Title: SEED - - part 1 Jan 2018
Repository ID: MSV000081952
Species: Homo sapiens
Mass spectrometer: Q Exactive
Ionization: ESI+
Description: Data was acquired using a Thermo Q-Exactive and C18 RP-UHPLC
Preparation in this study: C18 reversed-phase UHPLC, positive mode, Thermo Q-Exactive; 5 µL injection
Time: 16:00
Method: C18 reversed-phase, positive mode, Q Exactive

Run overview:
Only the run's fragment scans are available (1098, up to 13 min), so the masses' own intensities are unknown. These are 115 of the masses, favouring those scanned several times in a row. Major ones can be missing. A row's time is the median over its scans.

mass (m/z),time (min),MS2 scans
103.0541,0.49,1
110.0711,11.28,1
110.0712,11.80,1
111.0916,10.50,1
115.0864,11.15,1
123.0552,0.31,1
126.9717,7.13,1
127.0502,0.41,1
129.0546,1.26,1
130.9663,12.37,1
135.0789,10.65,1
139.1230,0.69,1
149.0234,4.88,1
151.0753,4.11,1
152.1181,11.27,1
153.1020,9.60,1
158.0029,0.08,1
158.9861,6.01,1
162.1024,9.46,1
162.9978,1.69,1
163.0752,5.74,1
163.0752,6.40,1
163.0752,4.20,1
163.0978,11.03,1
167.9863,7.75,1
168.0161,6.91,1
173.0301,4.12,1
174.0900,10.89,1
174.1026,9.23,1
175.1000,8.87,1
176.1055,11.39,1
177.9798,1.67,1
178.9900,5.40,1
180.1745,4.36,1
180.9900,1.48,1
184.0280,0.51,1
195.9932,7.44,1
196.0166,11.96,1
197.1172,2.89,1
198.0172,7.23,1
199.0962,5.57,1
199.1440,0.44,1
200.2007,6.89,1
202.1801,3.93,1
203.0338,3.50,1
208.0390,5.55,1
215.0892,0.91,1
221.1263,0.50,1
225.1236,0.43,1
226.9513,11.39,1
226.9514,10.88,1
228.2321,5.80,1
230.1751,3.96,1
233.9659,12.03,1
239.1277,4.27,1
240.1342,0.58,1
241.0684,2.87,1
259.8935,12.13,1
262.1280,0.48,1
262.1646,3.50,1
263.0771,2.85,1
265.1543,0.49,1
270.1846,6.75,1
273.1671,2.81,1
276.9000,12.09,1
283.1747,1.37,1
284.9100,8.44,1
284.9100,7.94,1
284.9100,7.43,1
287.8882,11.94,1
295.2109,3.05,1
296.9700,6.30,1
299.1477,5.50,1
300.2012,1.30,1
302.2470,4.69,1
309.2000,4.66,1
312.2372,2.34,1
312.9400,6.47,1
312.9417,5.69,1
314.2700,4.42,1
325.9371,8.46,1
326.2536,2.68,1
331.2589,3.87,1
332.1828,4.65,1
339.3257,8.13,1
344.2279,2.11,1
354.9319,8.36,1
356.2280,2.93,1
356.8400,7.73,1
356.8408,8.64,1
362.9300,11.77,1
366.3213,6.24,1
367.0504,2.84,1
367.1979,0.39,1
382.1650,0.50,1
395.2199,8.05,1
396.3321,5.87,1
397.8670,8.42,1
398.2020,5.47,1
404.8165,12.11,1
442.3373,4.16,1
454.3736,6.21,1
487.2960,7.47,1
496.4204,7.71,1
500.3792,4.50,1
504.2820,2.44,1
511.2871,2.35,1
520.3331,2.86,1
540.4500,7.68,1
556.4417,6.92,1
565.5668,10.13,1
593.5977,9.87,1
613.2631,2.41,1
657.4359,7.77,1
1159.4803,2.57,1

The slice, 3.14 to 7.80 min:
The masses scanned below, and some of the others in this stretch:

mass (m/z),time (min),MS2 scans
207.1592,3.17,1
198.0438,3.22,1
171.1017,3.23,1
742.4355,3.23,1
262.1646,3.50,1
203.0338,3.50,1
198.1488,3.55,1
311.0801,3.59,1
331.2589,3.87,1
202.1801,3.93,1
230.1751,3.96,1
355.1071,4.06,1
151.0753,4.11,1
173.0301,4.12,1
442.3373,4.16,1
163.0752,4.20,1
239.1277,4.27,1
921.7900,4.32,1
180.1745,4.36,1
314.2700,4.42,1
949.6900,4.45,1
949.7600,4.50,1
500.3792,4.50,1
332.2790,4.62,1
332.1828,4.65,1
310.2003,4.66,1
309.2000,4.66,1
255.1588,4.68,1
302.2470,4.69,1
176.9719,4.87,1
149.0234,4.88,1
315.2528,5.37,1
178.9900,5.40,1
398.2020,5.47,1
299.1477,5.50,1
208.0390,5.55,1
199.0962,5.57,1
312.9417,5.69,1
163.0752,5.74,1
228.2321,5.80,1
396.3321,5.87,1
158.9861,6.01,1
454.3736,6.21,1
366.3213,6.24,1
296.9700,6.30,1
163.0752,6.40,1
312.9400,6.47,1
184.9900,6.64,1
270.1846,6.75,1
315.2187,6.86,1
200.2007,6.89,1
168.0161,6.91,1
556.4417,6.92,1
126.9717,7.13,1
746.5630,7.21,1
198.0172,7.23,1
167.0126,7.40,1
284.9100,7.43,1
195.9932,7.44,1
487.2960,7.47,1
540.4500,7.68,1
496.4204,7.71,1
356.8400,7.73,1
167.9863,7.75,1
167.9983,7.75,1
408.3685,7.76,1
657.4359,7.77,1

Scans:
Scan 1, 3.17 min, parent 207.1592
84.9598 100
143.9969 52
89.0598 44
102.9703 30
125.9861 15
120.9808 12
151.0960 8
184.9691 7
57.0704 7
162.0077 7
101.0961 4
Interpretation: Tentative composition C10H23O4+. Another ion of the same compound would help confirm this. Much of the strong signal is not assigned to this ion.

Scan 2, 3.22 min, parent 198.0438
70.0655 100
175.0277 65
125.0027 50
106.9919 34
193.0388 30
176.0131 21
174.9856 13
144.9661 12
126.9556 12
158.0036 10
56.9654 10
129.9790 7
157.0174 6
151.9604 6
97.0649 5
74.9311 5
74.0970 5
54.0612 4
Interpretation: Likely calcium adduct ion: CaC7H12NO3+.

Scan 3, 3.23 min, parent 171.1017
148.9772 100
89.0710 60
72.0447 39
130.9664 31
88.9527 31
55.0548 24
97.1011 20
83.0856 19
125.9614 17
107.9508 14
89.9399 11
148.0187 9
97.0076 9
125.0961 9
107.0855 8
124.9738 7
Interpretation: The ion is C9H15O3+. Much of the strong signal is not assigned to this ion.

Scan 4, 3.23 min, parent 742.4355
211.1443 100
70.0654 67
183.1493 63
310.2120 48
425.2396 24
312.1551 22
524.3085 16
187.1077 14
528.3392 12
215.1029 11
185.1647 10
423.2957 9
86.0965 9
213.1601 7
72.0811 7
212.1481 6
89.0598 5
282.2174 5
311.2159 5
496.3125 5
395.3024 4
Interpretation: Ion C34H60N7O11+, likely [M+H]+ of C34H59N7O11; structure open. Class: Carboxylic acids and derivatives.
Peak assignments:
- 395.3024: C21H39N4O3+
- 312.1551: C14H22N3O5+
- 310.2120: C16H28N3O3+
- 282.2174: C15H28N3O2+
- 215.1029: C9H15N2O4+
- 213.1601: C11H21N2O2+
- 211.1443: C11H19N2O2+
- 187.1077: C8H15N2O3+
- 185.1647: C10H21N2O+
- 183.1493: C10H19N2O+
- 89.0598: C4H9O2+
- 86.0965: C5H12N+
- 72.0811: C4H10N+
- 70.0654: C4H8N+

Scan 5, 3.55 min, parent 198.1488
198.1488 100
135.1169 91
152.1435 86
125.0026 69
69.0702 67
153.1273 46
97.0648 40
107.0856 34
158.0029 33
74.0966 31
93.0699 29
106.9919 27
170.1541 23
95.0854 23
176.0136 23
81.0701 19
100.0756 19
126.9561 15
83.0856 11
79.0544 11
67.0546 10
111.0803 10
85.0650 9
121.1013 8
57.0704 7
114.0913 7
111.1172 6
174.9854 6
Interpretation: Tentative composition C11H20NO2+.
Peak assignments:
- 198.1488: precursor
- 170.1541: C10H20NO+ loss of CO
- 153.1273: C10H17O+ loss of CH3NO
- 152.1435: C10H18N+ loss of CH2O2
- 135.1169: C10H15+ loss of CH5NO2
- 121.1013: C9H13+ loss of C2H7NO2
- 114.0913: C6H12NO+ loss of C5H8O
- 111.1172: C8H15+ loss of C3H5NO2
- 111.0803: C7H11O+ loss of C4H9NO
- 107.0856: C8H11+ loss of C3H9NO2
- 100.0756: C5H10NO+ loss of C6H10O
- 97.0648: C6H9O+
- 95.0854: C7H11+
- 93.0699: C7H9+
- 85.0650: C5H9O+
- 83.0856: C6H11+
- 81.0701: C6H9+
- 79.0544: C6H7+
- 74.0966: C4H12N+
- 69.0702: C5H9+
- 67.0546: C5H7+
- 57.0704: C4H9+

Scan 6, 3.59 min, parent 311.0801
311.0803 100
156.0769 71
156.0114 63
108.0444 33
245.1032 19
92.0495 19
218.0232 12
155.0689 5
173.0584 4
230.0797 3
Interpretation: Level 2: Sulfadimethoxine | C12H14N4O4S | [M+H]+ | COc1cc(NS(=O)(=O)c2ccc(N)cc2)nc(OC)n1 Ambiguous: Sulfadoxine (COc1ncnc(NS(=O)(=O)c2ccc(N)cc2)c1OC) fits too.
Peak assignments:
- 311.0803: precursor
- 245.1032: C12H13N4O2+ loss of H2O2S
- 218.0232: C6H8N3O4S+ loss of C6H7N
- 156.0769: C6H10N3O2+
- 156.0114: C6H6NO2S+
- 108.0444: C6H6NO+
- 92.0495: C6H6N+

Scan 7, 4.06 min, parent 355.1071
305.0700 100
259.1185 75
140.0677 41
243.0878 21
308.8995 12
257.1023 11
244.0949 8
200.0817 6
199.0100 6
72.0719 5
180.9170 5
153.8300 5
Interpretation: Ion C14H19N4O5S+, likely [M+H]+ of C14H18N4O5S; structure open. This scan alone may not settle the call.
Peak assignments:
- 305.0700: C13H13N4O3S+
- 259.1185: C13H15N4O2+ loss of CH4O3S
- 257.1023: C13H13N4O2+
- 243.0878: C12H11N4O2+
- 200.0817: C11H10N3O+
- 199.0100: C5H3N4O5+

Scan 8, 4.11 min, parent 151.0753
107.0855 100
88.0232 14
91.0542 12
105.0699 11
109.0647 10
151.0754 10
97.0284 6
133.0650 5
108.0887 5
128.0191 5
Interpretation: Ion C9H11O2+, likely [M+H]+ of C9H10O2; structure open. Class: Benzene and substituted derivatives.
Peak assignments:
- 151.0754: precursor
- 133.0650: C9H9O+ loss of H2O
- 109.0647: C7H9O+ loss of C2H2O
- 107.0855: C8H11+ loss of CO2
- 105.0699: C8H9+ loss of CH2O2
- 97.0284: C5H5O2+ loss of C4H6
- 91.0542: C7H7+ loss of C2H4O2
Structure candidates for C9H10O2 [M+H]+, most likely first:
- 3,4-Dimethylbenzoic acid, Cc1ccc(C(=O)O)cc1C: 21%
- 2,3-dimethylbenzoic acid, Cc1cccc(C(=O)O)c1C: 8%
- 3,5-dimethylbenzoic acid, Cc1cc(C)cc(C(=O)O)c1: 8%
- 2,4-dimethylbenzoic acid, Cc1ccc(C(=O)O)c(C)c1: 5%
- not listed: 58%

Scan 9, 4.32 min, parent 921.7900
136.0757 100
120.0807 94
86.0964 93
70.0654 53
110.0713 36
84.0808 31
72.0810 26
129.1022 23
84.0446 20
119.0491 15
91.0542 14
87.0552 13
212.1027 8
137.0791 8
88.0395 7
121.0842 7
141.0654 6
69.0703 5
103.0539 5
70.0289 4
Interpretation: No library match. No formula scored well. Small ions: 141.0654 C6H9N2O2+, 136.0757 C8H10NO+, 129.1022 C6H13N2O+, 120.0807 C8H10N+, 110.0713 C5H8N3+, 91.0542 C7H7+, 88.0395 C3H6NO2+, 87.0552 C3H7N2O+, 86.0964 C5H12N+, 84.0808 C5H10N+, 84.0446 C4H6NO+, 72.0810 C4H10N+, 70.0654 C4H8N+, 69.0703 C5H9+. Often a marker: 136.0757 (tyrosine immonium), 120.0807 (phenylalanine immonium), 110.0713 (histidine immonium); isomers are possible.

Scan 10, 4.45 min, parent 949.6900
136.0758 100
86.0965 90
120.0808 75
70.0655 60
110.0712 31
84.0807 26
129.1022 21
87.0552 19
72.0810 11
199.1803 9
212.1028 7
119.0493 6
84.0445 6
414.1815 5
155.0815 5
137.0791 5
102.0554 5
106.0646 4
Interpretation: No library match. No formula scored well. Small ions: 155.0815 C7H11N2O2+, 136.0758 C8H10NO+, 129.1022 C6H13N2O+, 120.0808 C8H10N+, 110.0712 C5H8N3+, 87.0552 C3H7N2O+, 86.0965 C5H12N+, 84.0807 C5H10N+, 84.0445 C4H6NO+, 72.0810 C4H10N+, 70.0655 C4H8N+. Often a marker: 136.0758 (tyrosine immonium), 120.0808 (phenylalanine immonium), 110.0712 (histidine immonium); isomers are possible.

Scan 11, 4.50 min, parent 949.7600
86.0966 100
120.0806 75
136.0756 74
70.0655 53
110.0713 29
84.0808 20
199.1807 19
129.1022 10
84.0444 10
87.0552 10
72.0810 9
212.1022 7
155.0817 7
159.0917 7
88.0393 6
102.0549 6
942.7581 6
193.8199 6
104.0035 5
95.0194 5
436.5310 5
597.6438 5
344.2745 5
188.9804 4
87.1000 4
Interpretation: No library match. No formula scored well. Small ions: 159.0917 C10H11N2+, 155.0817 C7H11N2O2+, 136.0756 C8H10NO+, 129.1022 C6H13N2O+, 120.0806 C8H10N+, 110.0713 C5H8N3+, 102.0549 C4H8NO2+, 88.0393 C3H6NO2+, 87.0552 C3H7N2O+, 86.0966 C5H12N+, 84.0808 C5H10N+, 84.0444 C4H6NO+, 72.0810 C4H10N+, 70.0655 C4H8N+. Often a marker: 136.0756 (tyrosine immonium), 120.0806 (phenylalanine immonium), 110.0713 (histidine immonium); isomers are possible.

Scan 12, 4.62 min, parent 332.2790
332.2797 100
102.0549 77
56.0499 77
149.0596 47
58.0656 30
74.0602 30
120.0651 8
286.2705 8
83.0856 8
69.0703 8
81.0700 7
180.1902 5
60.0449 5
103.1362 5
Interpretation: Ion C18H38NO4+, likely [M+H]+ of C18H37NO4; structure open.
Peak assignments:
- 332.2797: precursor
- 120.0651: C4H10NO3+
- 102.0549: C4H8NO2+
- 83.0856: C6H11+
- 81.0700: C6H9+
- 74.0602: C3H8NO+
- 69.0703: C5H9+
- 60.0449: C2H6NO+
- 58.0656: C3H8N+
- 56.0499: C3H6N+

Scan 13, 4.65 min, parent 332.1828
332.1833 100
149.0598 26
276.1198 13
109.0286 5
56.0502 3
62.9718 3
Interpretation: Ion C17H27NNaO4+, likely [M+Na]+ of C17H27NO4; structure open.
Peak assignments:
- 332.1833: precursor
- 276.1198: C13H19NNaO4+ loss of C4H8
- 149.0598: C9H9O2+
- 109.0286: C6H5O2+
- 56.0502: C3H6N+

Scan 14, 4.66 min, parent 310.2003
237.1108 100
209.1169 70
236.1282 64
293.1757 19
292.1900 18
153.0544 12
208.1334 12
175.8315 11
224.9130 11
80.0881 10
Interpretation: Elutes with scan 13, and the two masses fit one molecule, C17H27NO4, as [M+Na]+ there and [M+H]+ here. That would make the ion C17H28NO4+.
Peak assignments:
- 293.1757: C17H25O4+ loss of NH3
- 292.1900: C17H26NO3+ loss of H2O
- 236.1282: C13H18NO3+ loss of C4H10O
- 209.1169: C12H17O3+
- 208.1334: C12H18NO2+
- 153.0544: C8H9O3+

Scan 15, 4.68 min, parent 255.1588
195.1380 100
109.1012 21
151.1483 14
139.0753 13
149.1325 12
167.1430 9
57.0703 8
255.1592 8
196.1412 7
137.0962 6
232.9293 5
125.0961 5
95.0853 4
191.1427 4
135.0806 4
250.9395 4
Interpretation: The ion is C14H23O4+.
Peak assignments:
- 255.1592: precursor
- 195.1380: C12H19O2+ loss of C2H4O2
- 191.1427: C13H19O+ loss of CH2O2 + H2O
- 167.1430: C11H19O+ loss of C3H4O3
- 151.1483: C11H19+
- 149.1325: C11H17+
- 139.0753: C8H11O2+
- 137.0962: C9H13O+
- 135.0806: C9H11O+
- 125.0961: C8H13O+
- 109.1012: C8H13+
- 95.0853: C7H11+
- 57.0703: C4H9+

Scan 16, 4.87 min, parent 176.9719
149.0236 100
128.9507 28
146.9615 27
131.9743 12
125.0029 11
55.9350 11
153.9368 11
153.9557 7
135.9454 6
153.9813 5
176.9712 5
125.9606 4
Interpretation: Reads as inorganic or metal-containing ion. This scan alone may not settle the call.

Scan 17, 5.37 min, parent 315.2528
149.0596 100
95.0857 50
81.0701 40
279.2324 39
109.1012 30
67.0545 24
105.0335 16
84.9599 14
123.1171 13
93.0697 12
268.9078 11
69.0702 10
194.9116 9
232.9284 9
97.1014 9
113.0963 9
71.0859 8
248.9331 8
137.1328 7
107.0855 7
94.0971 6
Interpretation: The ion is C18H35O4+.
Peak assignments:
- 279.2324: C18H31O2+ loss of 2 H2O
- 137.1328: C10H17+
- 123.1171: C9H15+
- 113.0963: C7H13O+
- 109.1012: C8H13+
- 107.0855: C8H11+
- 105.0335: C7H5O+
- 97.1014: C7H13+
- 95.0857: C7H11+
- 93.0697: C7H9+
- 81.0701: C6H9+
- 71.0859: C5H11+
- 69.0702: C5H9+
- 67.0545: C5H7+

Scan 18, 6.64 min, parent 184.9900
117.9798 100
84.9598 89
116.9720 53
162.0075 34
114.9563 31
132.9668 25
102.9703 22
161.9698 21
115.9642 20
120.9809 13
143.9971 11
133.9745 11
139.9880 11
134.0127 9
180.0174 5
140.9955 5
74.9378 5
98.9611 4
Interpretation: Reads as inorganic or metal-containing ion.

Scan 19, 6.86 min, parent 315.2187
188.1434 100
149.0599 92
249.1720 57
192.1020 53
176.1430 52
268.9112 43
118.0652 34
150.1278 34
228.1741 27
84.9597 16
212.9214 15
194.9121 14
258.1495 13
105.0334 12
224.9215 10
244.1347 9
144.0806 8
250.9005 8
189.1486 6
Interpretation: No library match. No formula scored well. Small ions: 150.1278 C10H16N+, 144.0806 C10H10N+, 118.0652 C8H8N+.

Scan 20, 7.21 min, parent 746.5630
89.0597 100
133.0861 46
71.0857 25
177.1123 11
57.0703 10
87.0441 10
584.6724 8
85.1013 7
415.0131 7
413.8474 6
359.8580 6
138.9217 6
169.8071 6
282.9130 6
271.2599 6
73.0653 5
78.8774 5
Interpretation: Ion C37H80NO13+, likely [M+NH4]+ of C37H76O13; structure open.
Peak assignments:
- 177.1123: C8H17O4+
- 133.0861: C6H13O3+
- 89.0597: C4H9O2+
- 87.0441: C4H7O2+
- 85.1013: C6H13+
- 73.0653: C4H9O+
- 71.0857: C5H11+
- 57.0703: C4H9+
Structure candidates for C37H76O13 [M+NH4]+, most likely first:
- CCCCCCCCCCCCCOCCOCCOCCOCCOCCOCCOCCOCCOCCOCCOCCOCCO: 46%
- CC(C)CCCCCCCCCCOCCOCCOCCOCCOCCOCCOCCOCCOCCOCCOCCOCCO: 4%
- not listed: 50%

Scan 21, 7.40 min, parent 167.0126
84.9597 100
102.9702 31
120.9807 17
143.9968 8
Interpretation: Reads as inorganic or metal-containing ion.

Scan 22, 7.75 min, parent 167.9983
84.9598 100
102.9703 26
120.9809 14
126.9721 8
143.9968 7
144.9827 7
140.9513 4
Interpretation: Reads as inorganic or metal-containing ion.

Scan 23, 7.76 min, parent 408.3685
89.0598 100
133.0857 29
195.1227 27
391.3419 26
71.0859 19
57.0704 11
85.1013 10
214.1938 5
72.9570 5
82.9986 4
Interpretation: Tentatively 2-[2-[2-(2-tetradecoxyethoxy)ethoxy]ethoxy]ethanol, CCCCCCCCCCCCCCOCCOCCOCCOCCO or a related isomer (C22H46O5, [M+NH4]+). Class: Organooxygen compounds.
Peak assignments:
- 391.3419: C22H47O5+ loss of NH3
- 195.1227: C8H19O5+
- 85.1013: C6H13+
- 71.0859: C5H11+
- 57.0704: C4H9+

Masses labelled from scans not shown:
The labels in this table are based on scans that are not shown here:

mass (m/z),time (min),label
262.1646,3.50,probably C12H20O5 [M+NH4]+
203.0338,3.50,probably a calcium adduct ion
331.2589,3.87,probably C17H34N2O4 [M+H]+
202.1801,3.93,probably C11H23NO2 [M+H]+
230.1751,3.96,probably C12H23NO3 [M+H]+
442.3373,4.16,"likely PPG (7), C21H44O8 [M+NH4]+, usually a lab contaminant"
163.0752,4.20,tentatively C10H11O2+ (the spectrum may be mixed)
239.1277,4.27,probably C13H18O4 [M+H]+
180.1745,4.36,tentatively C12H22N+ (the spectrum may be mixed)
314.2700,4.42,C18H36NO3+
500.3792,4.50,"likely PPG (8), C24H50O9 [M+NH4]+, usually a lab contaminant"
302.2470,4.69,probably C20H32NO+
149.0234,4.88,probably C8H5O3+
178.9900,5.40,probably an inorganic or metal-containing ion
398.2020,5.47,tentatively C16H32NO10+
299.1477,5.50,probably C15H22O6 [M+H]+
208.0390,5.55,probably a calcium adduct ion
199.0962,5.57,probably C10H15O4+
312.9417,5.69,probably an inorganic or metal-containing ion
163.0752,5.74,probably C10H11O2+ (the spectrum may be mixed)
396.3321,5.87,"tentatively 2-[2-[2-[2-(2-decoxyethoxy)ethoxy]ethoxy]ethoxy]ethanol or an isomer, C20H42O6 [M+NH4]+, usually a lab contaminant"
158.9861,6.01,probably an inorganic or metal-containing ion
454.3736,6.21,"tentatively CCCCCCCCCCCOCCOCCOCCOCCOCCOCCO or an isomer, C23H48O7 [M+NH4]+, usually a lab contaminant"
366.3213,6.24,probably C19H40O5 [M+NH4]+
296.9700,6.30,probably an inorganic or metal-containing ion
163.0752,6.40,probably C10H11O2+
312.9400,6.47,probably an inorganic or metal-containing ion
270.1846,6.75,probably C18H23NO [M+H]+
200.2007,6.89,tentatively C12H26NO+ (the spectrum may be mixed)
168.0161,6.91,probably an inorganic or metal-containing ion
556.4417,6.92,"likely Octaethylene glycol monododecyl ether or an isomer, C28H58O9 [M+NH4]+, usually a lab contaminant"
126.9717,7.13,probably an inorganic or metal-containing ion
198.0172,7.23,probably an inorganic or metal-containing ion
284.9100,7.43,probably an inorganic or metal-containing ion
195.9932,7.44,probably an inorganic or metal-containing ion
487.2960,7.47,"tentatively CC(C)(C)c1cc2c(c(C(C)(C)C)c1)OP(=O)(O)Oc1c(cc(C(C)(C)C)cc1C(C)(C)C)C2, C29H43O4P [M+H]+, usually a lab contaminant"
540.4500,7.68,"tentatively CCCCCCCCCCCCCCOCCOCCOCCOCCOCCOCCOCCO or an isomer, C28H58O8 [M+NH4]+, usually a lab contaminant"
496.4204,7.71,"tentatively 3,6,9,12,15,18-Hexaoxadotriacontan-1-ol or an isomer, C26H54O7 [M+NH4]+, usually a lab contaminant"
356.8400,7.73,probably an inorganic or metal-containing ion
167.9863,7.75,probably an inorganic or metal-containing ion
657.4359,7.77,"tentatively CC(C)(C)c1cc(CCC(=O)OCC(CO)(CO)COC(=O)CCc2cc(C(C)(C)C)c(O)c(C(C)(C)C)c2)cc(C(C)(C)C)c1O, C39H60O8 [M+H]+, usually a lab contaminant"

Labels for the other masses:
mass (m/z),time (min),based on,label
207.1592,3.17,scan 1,tentatively C10H23O4+ (the spectrum may be mixed)
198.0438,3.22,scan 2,probably a calcium adduct ion
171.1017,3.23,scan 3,probably C9H15O3+ (the spectrum may be mixed)
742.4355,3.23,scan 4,probably C34H59N7O11 [M+H]+
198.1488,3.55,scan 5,tentatively C11H20NO2+
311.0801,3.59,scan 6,"putatively Sulfadimethoxine or an isomer, C12H14N4O4S [M+H]+, often an added standard"
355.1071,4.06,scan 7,probably C14H18N4O5S [M+H]+
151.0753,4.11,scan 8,probably C9H10O2 [M+H]+
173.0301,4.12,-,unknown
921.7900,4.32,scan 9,unknown
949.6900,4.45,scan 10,unknown
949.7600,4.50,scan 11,unknown
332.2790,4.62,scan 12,probably C18H37NO4 [M+H]+
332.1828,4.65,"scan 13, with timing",probably [M+Na]+ of the molecule that gives 310.2003 (C17H27NO4)
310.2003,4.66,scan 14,probably C17H27NO4 [M+H]+
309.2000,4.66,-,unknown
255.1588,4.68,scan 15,C14H23O4+
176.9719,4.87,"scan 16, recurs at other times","probably an inorganic or metal-containing ion (perhaps background, or a peak's tail)"
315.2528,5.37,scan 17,C18H35O4+
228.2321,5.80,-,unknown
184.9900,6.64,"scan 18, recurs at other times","probably an inorganic or metal-containing ion (perhaps background, or a peak's tail)"
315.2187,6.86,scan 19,unknown
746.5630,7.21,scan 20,probably C37H76O13 [M+NH4]+
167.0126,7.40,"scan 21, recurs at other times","probably an inorganic or metal-containing ion (perhaps background, or a peak's tail)"
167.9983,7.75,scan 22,probably an inorganic or metal-containing ion
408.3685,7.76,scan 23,"tentatively 2-[2-[2-(2-tetradecoxyethoxy)ethoxy]ethoxy]ethanol or an isomer, C22H46O5 [M+NH4]+, usually a lab contaminant"

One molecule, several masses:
- At 4.66 min, 2 masses probably come from one molecule, C17H27NO4: 310.2003 [M+H]+ and 332.1828 [M+Na]+.